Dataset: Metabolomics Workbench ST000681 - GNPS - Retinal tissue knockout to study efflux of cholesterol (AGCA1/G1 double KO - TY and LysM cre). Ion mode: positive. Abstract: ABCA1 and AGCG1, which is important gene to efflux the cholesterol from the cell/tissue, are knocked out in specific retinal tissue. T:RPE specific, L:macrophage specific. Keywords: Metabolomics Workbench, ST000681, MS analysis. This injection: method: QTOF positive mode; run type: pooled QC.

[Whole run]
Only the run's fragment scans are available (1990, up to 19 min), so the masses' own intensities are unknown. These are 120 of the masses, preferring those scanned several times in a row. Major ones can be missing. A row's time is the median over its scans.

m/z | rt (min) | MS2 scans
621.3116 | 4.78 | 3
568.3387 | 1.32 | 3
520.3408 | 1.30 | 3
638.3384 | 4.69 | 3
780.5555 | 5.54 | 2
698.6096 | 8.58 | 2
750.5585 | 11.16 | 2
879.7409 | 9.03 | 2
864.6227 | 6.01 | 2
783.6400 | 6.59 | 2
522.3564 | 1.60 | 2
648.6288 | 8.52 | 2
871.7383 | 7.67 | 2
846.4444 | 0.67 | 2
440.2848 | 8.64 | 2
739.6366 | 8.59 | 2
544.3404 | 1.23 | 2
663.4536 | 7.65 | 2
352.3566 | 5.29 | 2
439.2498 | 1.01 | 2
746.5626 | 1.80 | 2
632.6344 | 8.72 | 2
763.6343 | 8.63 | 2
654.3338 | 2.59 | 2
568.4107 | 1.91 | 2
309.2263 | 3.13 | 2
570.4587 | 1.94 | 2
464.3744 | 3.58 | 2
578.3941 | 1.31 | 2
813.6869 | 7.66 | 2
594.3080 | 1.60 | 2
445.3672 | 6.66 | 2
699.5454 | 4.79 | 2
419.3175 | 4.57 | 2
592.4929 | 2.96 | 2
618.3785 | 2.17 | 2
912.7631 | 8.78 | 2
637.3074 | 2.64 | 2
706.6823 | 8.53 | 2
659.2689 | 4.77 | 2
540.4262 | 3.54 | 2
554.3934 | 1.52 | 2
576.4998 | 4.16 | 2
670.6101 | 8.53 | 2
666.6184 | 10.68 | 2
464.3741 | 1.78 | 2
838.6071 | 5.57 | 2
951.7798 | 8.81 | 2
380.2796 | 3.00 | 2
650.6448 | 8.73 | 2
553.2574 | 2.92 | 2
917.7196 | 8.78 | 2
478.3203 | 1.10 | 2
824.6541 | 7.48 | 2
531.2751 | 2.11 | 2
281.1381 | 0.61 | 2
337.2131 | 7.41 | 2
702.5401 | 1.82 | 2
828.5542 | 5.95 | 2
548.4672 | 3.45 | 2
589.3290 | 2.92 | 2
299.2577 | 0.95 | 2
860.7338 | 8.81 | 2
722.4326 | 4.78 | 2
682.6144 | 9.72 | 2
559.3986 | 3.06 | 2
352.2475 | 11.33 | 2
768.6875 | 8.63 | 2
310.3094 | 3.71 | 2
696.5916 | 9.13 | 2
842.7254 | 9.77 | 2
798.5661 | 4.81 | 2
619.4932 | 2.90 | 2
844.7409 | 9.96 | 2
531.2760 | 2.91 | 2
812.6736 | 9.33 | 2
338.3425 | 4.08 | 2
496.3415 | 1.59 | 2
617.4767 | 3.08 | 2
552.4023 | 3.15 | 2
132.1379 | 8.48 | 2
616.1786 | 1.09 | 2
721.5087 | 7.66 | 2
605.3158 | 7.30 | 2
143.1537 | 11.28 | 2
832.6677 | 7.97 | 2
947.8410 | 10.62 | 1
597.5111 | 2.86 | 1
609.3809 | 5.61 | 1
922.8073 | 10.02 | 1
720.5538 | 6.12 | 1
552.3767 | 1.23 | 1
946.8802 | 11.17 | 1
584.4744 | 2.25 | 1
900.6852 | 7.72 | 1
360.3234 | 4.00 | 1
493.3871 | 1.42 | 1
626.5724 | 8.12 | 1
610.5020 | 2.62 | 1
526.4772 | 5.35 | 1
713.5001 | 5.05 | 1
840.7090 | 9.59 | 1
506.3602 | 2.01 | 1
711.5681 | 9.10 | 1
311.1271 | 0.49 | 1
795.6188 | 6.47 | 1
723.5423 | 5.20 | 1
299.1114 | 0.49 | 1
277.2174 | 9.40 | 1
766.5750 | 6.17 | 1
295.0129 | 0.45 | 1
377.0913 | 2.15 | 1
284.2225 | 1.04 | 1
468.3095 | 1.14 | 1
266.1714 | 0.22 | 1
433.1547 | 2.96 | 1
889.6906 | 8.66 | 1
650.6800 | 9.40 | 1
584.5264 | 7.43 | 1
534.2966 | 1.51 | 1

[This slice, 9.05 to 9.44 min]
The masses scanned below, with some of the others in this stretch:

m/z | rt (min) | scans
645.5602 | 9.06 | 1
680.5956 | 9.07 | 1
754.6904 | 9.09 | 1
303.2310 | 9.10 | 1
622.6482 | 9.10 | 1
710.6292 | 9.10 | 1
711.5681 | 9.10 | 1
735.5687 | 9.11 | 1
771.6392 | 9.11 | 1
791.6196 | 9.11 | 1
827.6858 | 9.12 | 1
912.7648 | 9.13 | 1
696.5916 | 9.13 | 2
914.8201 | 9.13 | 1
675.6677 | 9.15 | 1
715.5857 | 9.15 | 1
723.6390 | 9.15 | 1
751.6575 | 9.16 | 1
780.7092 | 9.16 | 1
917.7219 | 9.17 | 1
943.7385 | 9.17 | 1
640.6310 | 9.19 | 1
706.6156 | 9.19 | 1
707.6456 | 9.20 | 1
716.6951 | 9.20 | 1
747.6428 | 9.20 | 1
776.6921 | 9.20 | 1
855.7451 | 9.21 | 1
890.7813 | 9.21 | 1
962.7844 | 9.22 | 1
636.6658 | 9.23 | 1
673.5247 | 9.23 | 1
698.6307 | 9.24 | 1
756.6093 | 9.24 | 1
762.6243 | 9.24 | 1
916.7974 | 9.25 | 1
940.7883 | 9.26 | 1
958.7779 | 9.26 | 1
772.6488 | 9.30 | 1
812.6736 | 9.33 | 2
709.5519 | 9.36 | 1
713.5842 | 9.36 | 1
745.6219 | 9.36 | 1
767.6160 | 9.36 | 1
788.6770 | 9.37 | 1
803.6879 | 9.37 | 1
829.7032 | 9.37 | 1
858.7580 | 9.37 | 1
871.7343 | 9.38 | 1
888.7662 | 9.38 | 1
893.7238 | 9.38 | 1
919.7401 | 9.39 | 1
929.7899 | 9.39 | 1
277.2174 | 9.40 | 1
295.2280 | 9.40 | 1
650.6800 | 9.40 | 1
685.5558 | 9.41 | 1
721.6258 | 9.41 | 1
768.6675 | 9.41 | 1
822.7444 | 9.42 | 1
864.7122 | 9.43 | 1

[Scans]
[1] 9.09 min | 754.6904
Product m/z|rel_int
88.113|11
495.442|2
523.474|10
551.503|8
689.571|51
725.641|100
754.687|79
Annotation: Composition C46H92NO6+; not identified further. This scan alone may not settle the call. Much of the strong signal is not assigned to this ion.

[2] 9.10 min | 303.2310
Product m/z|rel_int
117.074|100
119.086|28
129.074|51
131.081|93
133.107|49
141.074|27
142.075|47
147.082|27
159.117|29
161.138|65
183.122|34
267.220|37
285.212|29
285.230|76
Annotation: By mass alone: 159.117 C12H15+, 119.086 C9H11+.

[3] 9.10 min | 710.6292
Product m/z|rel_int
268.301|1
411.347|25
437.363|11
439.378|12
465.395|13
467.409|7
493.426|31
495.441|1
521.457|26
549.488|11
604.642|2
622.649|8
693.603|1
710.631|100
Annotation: Composition C43H84NO6+; not identified further. Likely class: Glycerolipids.
Peak assignments: m/z 268.301 C18H38N+; m/z 411.347 C25H47O4+; m/z 437.363 C27H49O4+; m/z 439.378 C27H51O4+; m/z 465.395 C29H53O4+; m/z 467.409 C29H55O4+; m/z 493.426 C31H57O4+; m/z 521.457 C33H61O4+; m/z 549.488 C35H65O4+; m/z 604.642 C41H82NO+; m/z 622.649 C41H84NO2+ (loss of C2O4); m/z 693.603 C43H81O6+ (loss of NH3); m/z 710.631 C43H84NO6+ (precursor)

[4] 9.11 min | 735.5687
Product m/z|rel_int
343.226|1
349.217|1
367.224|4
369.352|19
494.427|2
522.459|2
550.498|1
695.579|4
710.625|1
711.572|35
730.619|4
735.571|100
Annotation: Tentatively the lipid CE 22:6;O (C49H76O3, [M+Na]+).
Peak assignments: m/z 369.352 C27H45+; m/z 695.579 C49H75O2+ (loss of HNaO); m/z 735.571 C49H76NaO3+ (precursor)

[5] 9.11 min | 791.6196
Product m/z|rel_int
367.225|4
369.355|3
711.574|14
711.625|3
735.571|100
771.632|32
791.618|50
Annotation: Best ion formula, uncertain: C49H84NaO6+. This ion alone may not settle the call.

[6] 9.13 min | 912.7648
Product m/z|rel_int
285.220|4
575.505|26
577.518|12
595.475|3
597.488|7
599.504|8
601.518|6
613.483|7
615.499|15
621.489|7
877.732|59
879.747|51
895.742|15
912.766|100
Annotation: Composition C57H102NO7+; not identified further. Likely class: Glycerolipids.
Peak assignments: m/z 285.220 C20H29O+; m/z 577.518 C37H69O4+; m/z 595.475 C39H63O4+; m/z 597.488 C39H65O4+; m/z 599.504 C39H67O4+; m/z 601.518 C39H69O4+; m/z 613.483 C39H65O5+; m/z 615.499 C39H67O5+; m/z 877.732 C57H97O6+ (loss of H2O + NH3); m/z 895.742 C57H99O7+ (loss of NH3); m/z 912.766 C57H102NO7+ (precursor)

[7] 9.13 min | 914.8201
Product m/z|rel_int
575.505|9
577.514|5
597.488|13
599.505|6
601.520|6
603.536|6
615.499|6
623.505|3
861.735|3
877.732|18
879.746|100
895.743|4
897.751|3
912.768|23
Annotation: Composition C58H108NO6+; not identified further. Much of the strong signal is not assigned to this ion.

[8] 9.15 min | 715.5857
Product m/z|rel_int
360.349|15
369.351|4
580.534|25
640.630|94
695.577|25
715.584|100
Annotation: Composition C43H80NaO6+; not identified further. This ion alone may not settle the call. Much of the strong signal is not assigned to this ion.

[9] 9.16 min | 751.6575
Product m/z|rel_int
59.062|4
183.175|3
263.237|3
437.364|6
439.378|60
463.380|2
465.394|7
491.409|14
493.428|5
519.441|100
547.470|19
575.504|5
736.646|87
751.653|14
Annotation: Composition C45H87N2O6+; not identified further. This ion alone may not settle the call.
Peak assignments: m/z 437.364 C27H49O4+; m/z 439.378 C27H51O4+; m/z 465.394 C29H53O4+; m/z 491.409 C31H55O4+; m/z 519.441 C33H59O4+; m/z 575.504 C37H67O4+; m/z 751.653 C45H87N2O6+ (precursor)

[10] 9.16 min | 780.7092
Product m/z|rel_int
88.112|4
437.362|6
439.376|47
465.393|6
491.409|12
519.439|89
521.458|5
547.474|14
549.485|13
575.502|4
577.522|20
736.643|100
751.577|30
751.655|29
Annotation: Precursor ion composition C48H94NO6+; no structure assigned.
Peak assignments: m/z 88.112 C5H14N+; m/z 437.362 C27H49O4+; m/z 439.376 C27H51O4+; m/z 465.393 C29H53O4+; m/z 521.458 C33H61O4+; m/z 549.485 C35H65O4+; m/z 736.643 C45H86NO6+ (loss of C3H8)

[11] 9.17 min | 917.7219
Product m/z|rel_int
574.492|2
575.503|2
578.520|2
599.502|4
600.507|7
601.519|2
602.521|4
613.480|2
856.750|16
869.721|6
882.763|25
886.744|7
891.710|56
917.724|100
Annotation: Composition C57H98NaO7+; not identified further. This ion alone may not settle the call.

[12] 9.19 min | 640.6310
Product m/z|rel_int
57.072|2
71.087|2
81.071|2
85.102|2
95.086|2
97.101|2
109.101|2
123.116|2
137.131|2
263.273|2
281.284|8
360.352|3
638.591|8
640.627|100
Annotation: By mass alone: 123.116 C9H15+, 109.101 C8H13+, 97.101 C7H13+, 95.086 C7H11+, 85.102 C6H13+, 81.071 C6H9+.

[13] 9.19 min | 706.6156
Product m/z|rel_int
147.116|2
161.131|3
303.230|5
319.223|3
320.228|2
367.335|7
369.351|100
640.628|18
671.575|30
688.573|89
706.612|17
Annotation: Lipid CE 20:4;O (C47H76O3, [M+NH4]+); chains and positions are not fixed.
Peak assignments: m/z 303.230 C20H31O2+; m/z 367.335 C27H43+; m/z 369.351 C27H45+; m/z 671.575 C47H75O2+ (loss of H2O + NH3); m/z 706.612 C47H80NO3+ (precursor)

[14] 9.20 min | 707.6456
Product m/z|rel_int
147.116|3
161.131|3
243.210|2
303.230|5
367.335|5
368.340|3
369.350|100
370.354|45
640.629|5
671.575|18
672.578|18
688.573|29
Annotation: Tentative formulas, best first: C47H83N2O2+, score 0.64. Under C47H83N2O2+: assigned product ions: 369.350 C27H45+, 367.335 C27H43+, 303.230 C20H31O2+.

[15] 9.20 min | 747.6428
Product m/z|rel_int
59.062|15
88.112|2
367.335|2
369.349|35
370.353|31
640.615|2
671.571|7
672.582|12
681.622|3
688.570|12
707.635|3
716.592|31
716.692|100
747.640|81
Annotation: Composition C49H83N2O3+; not identified further. This ion alone may not settle the call.

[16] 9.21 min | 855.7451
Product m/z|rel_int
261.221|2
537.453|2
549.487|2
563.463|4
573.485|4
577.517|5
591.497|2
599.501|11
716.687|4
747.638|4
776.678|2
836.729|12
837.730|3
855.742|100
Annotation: Likely formula C55H98O6 ([M+H]+, ion C55H99O6+). Likely class: Glycerolipids.
Peak assignments: m/z 261.221 C18H29O+; m/z 537.453 C33H61O5+; m/z 549.487 C35H65O4+; m/z 563.463 C35H63O5+; m/z 573.485 C37H65O4+; m/z 577.517 C37H69O4+; m/z 591.497 C37H67O5+; m/z 599.501 C39H67O4+; m/z 836.729 C55H96O5+•; m/z 855.742 C55H99O6+ (precursor)

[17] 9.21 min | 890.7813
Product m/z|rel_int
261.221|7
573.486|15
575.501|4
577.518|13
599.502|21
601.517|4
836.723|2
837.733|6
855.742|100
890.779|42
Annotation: Likely formula C55H100O7 ([M+NH4]+, ion C55H104NO7+). Likely class: Glycerolipids.
Peak assignments: m/z 261.221 C18H29O+; m/z 573.486 C37H65O4+; m/z 577.518 C37H69O4+; m/z 837.733 C55H97O5+ (loss of 2 H2O + NH3); m/z 855.742 C55H99O6+ (loss of H2O + NH3); m/z 890.779 C55H104NO7+ (precursor)

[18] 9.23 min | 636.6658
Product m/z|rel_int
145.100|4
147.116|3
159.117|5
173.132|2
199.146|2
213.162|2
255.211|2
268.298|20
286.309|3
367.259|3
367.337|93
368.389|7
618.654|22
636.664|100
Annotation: Composition C42H86NO2+; not identified further. This scan alone may not settle the call.

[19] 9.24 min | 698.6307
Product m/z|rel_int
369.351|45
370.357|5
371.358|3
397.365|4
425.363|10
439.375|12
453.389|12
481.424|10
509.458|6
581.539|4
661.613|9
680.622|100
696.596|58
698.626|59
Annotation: Best ion formula, uncertain: C42H84NO6+.

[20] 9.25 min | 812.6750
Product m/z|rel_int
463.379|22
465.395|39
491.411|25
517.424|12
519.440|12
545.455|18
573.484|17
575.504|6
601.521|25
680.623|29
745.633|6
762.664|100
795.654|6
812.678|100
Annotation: Best ion formula, uncertain: C51H90NO6+.
Peak assignments: m/z 463.379 C29H51O4+; m/z 465.395 C29H53O4+; m/z 517.424 C33H57O4+; m/z 519.440 C33H59O4+; m/z 545.455 C35H61O4+; m/z 573.484 C37H65O4+; m/z 575.504 C37H67O4+; m/z 601.521 C39H69O4+; m/z 680.623 C50H80+•; m/z 745.633 C47H85O6+ (loss of C4H5N); m/z 762.664 C47H88NO6+ (loss of C4H2); m/z 812.678 C51H90NO6+ (precursor)

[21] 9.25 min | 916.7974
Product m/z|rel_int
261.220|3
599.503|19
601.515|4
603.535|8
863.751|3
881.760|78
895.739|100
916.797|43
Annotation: Best ion formula, uncertain: C57H106NO7+.

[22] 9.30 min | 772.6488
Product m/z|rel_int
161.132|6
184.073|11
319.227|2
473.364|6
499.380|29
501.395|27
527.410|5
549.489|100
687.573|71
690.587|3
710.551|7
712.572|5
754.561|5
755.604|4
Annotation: Best ion formula, uncertain: C48H86NO6+.
Peak assignments: m/z 161.132 C12H17+; m/z 473.364 C30H49O4+; m/z 499.380 C32H51O4+; m/z 501.395 C32H53O4+; m/z 527.410 C34H55O4+; m/z 687.573 C47H75O3+

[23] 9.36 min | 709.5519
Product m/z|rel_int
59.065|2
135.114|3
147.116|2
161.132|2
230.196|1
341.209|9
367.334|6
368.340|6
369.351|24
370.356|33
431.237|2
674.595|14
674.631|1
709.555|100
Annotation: By mass alone: 161.132 C12H17+, 147.116 C11H15+.

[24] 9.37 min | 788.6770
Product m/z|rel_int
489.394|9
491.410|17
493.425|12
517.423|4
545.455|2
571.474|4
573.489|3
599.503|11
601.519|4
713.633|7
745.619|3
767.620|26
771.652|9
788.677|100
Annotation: Composition C49H90NO6+; not identified further. Likely class: Glycerolipids.
Peak assignments: m/z 489.394 C31H53O4+; m/z 491.410 C31H55O4+; m/z 493.425 C31H57O4+; m/z 517.423 C33H57O4+; m/z 545.455 C35H61O4+; m/z 571.474 C37H63O4+; m/z 573.489 C37H65O4+; m/z 599.503 C39H67O4+; m/z 601.519 C39H69O4+; m/z 713.633 C46H83NO4+•; m/z 745.619 C46H83NO6+•; m/z 771.652 C49H87O6+ (loss of NH3); m/z 788.677 C49H90NO6+ (precursor)

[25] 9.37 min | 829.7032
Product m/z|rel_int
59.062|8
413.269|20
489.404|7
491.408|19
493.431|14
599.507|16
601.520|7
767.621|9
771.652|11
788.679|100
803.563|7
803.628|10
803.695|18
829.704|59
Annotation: Composition C51H93N2O6+; not identified further. This ion alone may not settle the call.
Peak assignments: m/z 413.269 C26H37O4+; m/z 489.404 C30H53N2O3+; m/z 601.520 C39H69O4+; m/z 771.652 C49H87O6+ (loss of C2H6N2); m/z 788.679 C49H90NO6+ (loss of C2H3N); m/z 803.695 C50H93NO6+•; m/z 829.704 C51H93N2O6+ (precursor)

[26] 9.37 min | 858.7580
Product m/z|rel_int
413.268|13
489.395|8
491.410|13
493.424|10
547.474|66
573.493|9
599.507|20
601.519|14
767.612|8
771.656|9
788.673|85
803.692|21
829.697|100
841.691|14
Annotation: Composition C54H100NO6+; not identified further. Likely class: Glycerolipids.
Peak assignments: m/z 413.268 C26H37O4+; m/z 489.395 C31H53O4+; m/z 491.410 C31H55O4+; m/z 493.424 C31H57O4+; m/z 547.474 C35H63O4+; m/z 601.519 C39H69O4+; m/z 788.673 C49H90NO6+ (loss of C5H10)

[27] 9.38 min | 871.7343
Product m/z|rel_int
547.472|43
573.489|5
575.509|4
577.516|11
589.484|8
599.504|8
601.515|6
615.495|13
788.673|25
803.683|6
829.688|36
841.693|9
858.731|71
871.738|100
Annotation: Best ion formula, uncertain: C55H99O7+. This ion alone may not settle the call.
Peak assignments: m/z 547.472 C35H63O4+; m/z 573.489 C37H65O4+; m/z 577.516 C37H69O4+; m/z 589.484 C37H65O5+; m/z 599.504 C39H67O4+; m/z 601.515 C39H69O4+; m/z 615.495 C39H67O5+; m/z 829.688 C52H93O7+ (loss of C3H6); m/z 841.693 C53H93O7+ (loss of C2H6); m/z 858.731 C54H98O7+•; m/z 871.738 C55H99O7+ (precursor)

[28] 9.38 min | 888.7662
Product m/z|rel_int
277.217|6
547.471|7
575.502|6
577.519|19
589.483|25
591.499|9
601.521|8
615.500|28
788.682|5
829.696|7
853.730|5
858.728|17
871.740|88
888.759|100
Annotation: Likely formula C55H98O7 ([M+NH4]+, ion C55H102NO7+). Likely class: Glycerolipids.
Peak assignments: m/z 277.217 C18H29O2+; m/z 547.471 C35H63O4+; m/z 575.502 C37H67O4+; m/z 577.519 C37H69O4+; m/z 589.483 C37H65O5+; m/z 591.499 C37H67O5+; m/z 601.521 C39H69O4+; m/z 615.500 C39H67O5+; m/z 853.730 C55H97O6+ (loss of H2O + NH3); m/z 858.728 C54H98O7+•; m/z 871.740 C55H99O7+ (loss of NH3); m/z 888.759 C55H102NO7+ (precursor)

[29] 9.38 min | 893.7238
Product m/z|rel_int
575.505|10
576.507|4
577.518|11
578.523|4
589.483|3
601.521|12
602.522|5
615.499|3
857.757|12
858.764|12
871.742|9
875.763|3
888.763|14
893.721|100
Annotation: Elutes with scan 28, and together they fit one molecule, C55H98O7, as [M+NH4]+ there and [M+Na]+ here. So this ion is probably C55H98NaO7+.
Peak assignments: m/z 575.505 C37H67O4+; m/z 601.521 C39H69O4+; m/z 893.721 C55H98NaO7+ (precursor)

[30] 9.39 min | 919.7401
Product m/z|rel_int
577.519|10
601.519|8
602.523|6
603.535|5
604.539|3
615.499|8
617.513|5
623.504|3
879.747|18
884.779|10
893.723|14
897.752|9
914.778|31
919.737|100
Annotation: Composition C57H100NaO7+; not identified further. This ion alone may not settle the call.

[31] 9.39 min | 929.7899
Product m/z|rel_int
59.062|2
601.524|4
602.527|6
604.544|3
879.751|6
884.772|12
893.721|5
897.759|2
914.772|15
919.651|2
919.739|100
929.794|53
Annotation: Best ion formula, uncertain: C57H105N2O7+. This ion alone may not settle the call. Much of the strong signal is not assigned to this ion.

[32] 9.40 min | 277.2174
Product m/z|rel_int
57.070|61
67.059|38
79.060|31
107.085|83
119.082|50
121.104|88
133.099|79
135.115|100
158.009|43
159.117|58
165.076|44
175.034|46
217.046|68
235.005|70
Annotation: By mass alone: 159.117 C12H15+, 107.085 C8H11+, 57.070 C4H9+.

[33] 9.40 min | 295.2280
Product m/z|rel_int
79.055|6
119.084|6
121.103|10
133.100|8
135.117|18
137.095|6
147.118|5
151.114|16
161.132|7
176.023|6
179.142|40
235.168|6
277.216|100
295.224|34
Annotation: Composition C18H31O3+; not identified further.
Peak assignments: m/z 79.055 C6H7+; m/z 133.100 C10H13+; m/z 135.117 C10H15+; m/z 137.095 C9H13O+; m/z 147.118 C11H15+; m/z 161.132 C12H17+; m/z 179.142 C12H19O+; m/z 235.168 C15H23O2+ (loss of C3H8O); m/z 277.216 C18H29O2+ (loss of H2O); m/z 295.224 C18H31O3+ (precursor)

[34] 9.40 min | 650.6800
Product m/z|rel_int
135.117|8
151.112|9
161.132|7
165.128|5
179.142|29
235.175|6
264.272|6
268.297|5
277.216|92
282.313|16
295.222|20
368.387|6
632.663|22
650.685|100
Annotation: Tentative formulas, best first: C43H88NO2+, score 0.62. Under C43H88NO2+: peaks explained: 368.387 C24H50NO+, 179.142 C12H19O+, 165.128 C11H17O+, 161.132 C12H17+, 151.112 C10H15O+, 135.117 C10H15+.

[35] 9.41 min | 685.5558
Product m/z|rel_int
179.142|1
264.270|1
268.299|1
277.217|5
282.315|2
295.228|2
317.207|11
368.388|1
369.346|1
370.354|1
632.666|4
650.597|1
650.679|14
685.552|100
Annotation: Best ion formula, uncertain: C45H74NaO3+. This scan alone may not settle the call.

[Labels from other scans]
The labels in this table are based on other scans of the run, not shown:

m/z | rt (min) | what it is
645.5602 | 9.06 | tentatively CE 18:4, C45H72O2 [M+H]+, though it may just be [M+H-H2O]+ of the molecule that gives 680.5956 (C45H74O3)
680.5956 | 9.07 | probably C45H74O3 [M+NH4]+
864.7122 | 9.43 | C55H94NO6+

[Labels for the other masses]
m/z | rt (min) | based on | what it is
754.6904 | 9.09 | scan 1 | probably C46H92NO6+ (the spectrum may be mixed)
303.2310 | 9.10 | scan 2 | unassigned
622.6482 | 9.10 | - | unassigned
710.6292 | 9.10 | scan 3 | C43H84NO6+
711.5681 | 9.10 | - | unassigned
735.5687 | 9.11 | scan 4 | tentatively CE 22:6;O, C49H76O3 [M+Na]+
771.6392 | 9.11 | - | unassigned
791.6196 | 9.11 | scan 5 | tentatively C49H84NaO6+
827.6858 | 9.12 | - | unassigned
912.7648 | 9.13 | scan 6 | C57H102NO7+
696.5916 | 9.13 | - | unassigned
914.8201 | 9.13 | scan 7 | probably C58H108NO6+ (the spectrum may be mixed)
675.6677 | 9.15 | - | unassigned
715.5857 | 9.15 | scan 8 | probably C43H80NaO6+ (the spectrum may be mixed)
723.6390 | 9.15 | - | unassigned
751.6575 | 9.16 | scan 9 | probably C45H87N2O6+
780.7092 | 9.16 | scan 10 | C48H94NO6+
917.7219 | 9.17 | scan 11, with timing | probably C57H98NaO7+, though it may just be [M+2Na-H]+ of the molecule that gives 890.7813 (C55H100O7)
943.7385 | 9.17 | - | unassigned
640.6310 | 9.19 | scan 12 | unassigned
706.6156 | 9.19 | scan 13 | CE 20:4;O, C47H76O3 [M+NH4]+
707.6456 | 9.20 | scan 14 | unassigned
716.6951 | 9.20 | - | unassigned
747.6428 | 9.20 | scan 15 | probably C49H83N2O3+
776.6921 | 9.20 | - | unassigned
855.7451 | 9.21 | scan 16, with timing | probably [M+H-H2O]+ of the molecule that gives 890.7813 (C55H100O7)
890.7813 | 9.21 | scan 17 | probably C55H100O7 [M+NH4]+
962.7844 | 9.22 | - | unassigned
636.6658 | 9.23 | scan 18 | probably C42H86NO2+
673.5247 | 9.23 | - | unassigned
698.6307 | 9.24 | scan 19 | tentatively C42H84NO6+
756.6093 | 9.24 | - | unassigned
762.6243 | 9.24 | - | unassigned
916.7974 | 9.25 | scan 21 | tentatively C57H106NO7+
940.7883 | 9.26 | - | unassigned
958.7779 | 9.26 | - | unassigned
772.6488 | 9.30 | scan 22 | tentatively C48H86NO6+
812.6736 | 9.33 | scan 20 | tentatively C51H90NO6+
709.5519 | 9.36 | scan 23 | unassigned
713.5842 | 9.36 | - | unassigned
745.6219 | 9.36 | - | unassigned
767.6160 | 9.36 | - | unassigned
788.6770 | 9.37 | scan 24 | C49H90NO6+
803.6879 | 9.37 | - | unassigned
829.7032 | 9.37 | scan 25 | probably C51H93N2O6+
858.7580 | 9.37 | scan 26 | C54H100NO6+
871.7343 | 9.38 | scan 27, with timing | probably [M+H]+ of the molecule that gives 888.7662 (C55H98O7)
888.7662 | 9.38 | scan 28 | probably C55H98O7 [M+NH4]+
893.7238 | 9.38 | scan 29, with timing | probably [M+Na]+ of the molecule that gives 888.7662 (C55H98O7)
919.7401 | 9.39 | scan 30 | probably C57H100NaO7+
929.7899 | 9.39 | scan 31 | tentatively C57H105N2O7+ (the spectrum may be mixed)
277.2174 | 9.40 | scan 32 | unassigned
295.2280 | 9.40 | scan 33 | C18H31O3+
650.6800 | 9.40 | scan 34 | unassigned
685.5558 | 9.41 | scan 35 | tentatively C45H74NaO3+
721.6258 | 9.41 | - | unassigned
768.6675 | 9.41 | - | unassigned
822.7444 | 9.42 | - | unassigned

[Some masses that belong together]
- At 9.21 min, 2 masses probably come from one molecule, C55H100O7: 890.7813 [M+NH4]+ and 855.7451 [M+H-H2O]+.
- At 9.38 min, 3 masses probably come from one molecule, C55H98O7: 888.7662 [M+NH4]+, 871.7343 [M+H]+ and 893.7238 [M+Na]+.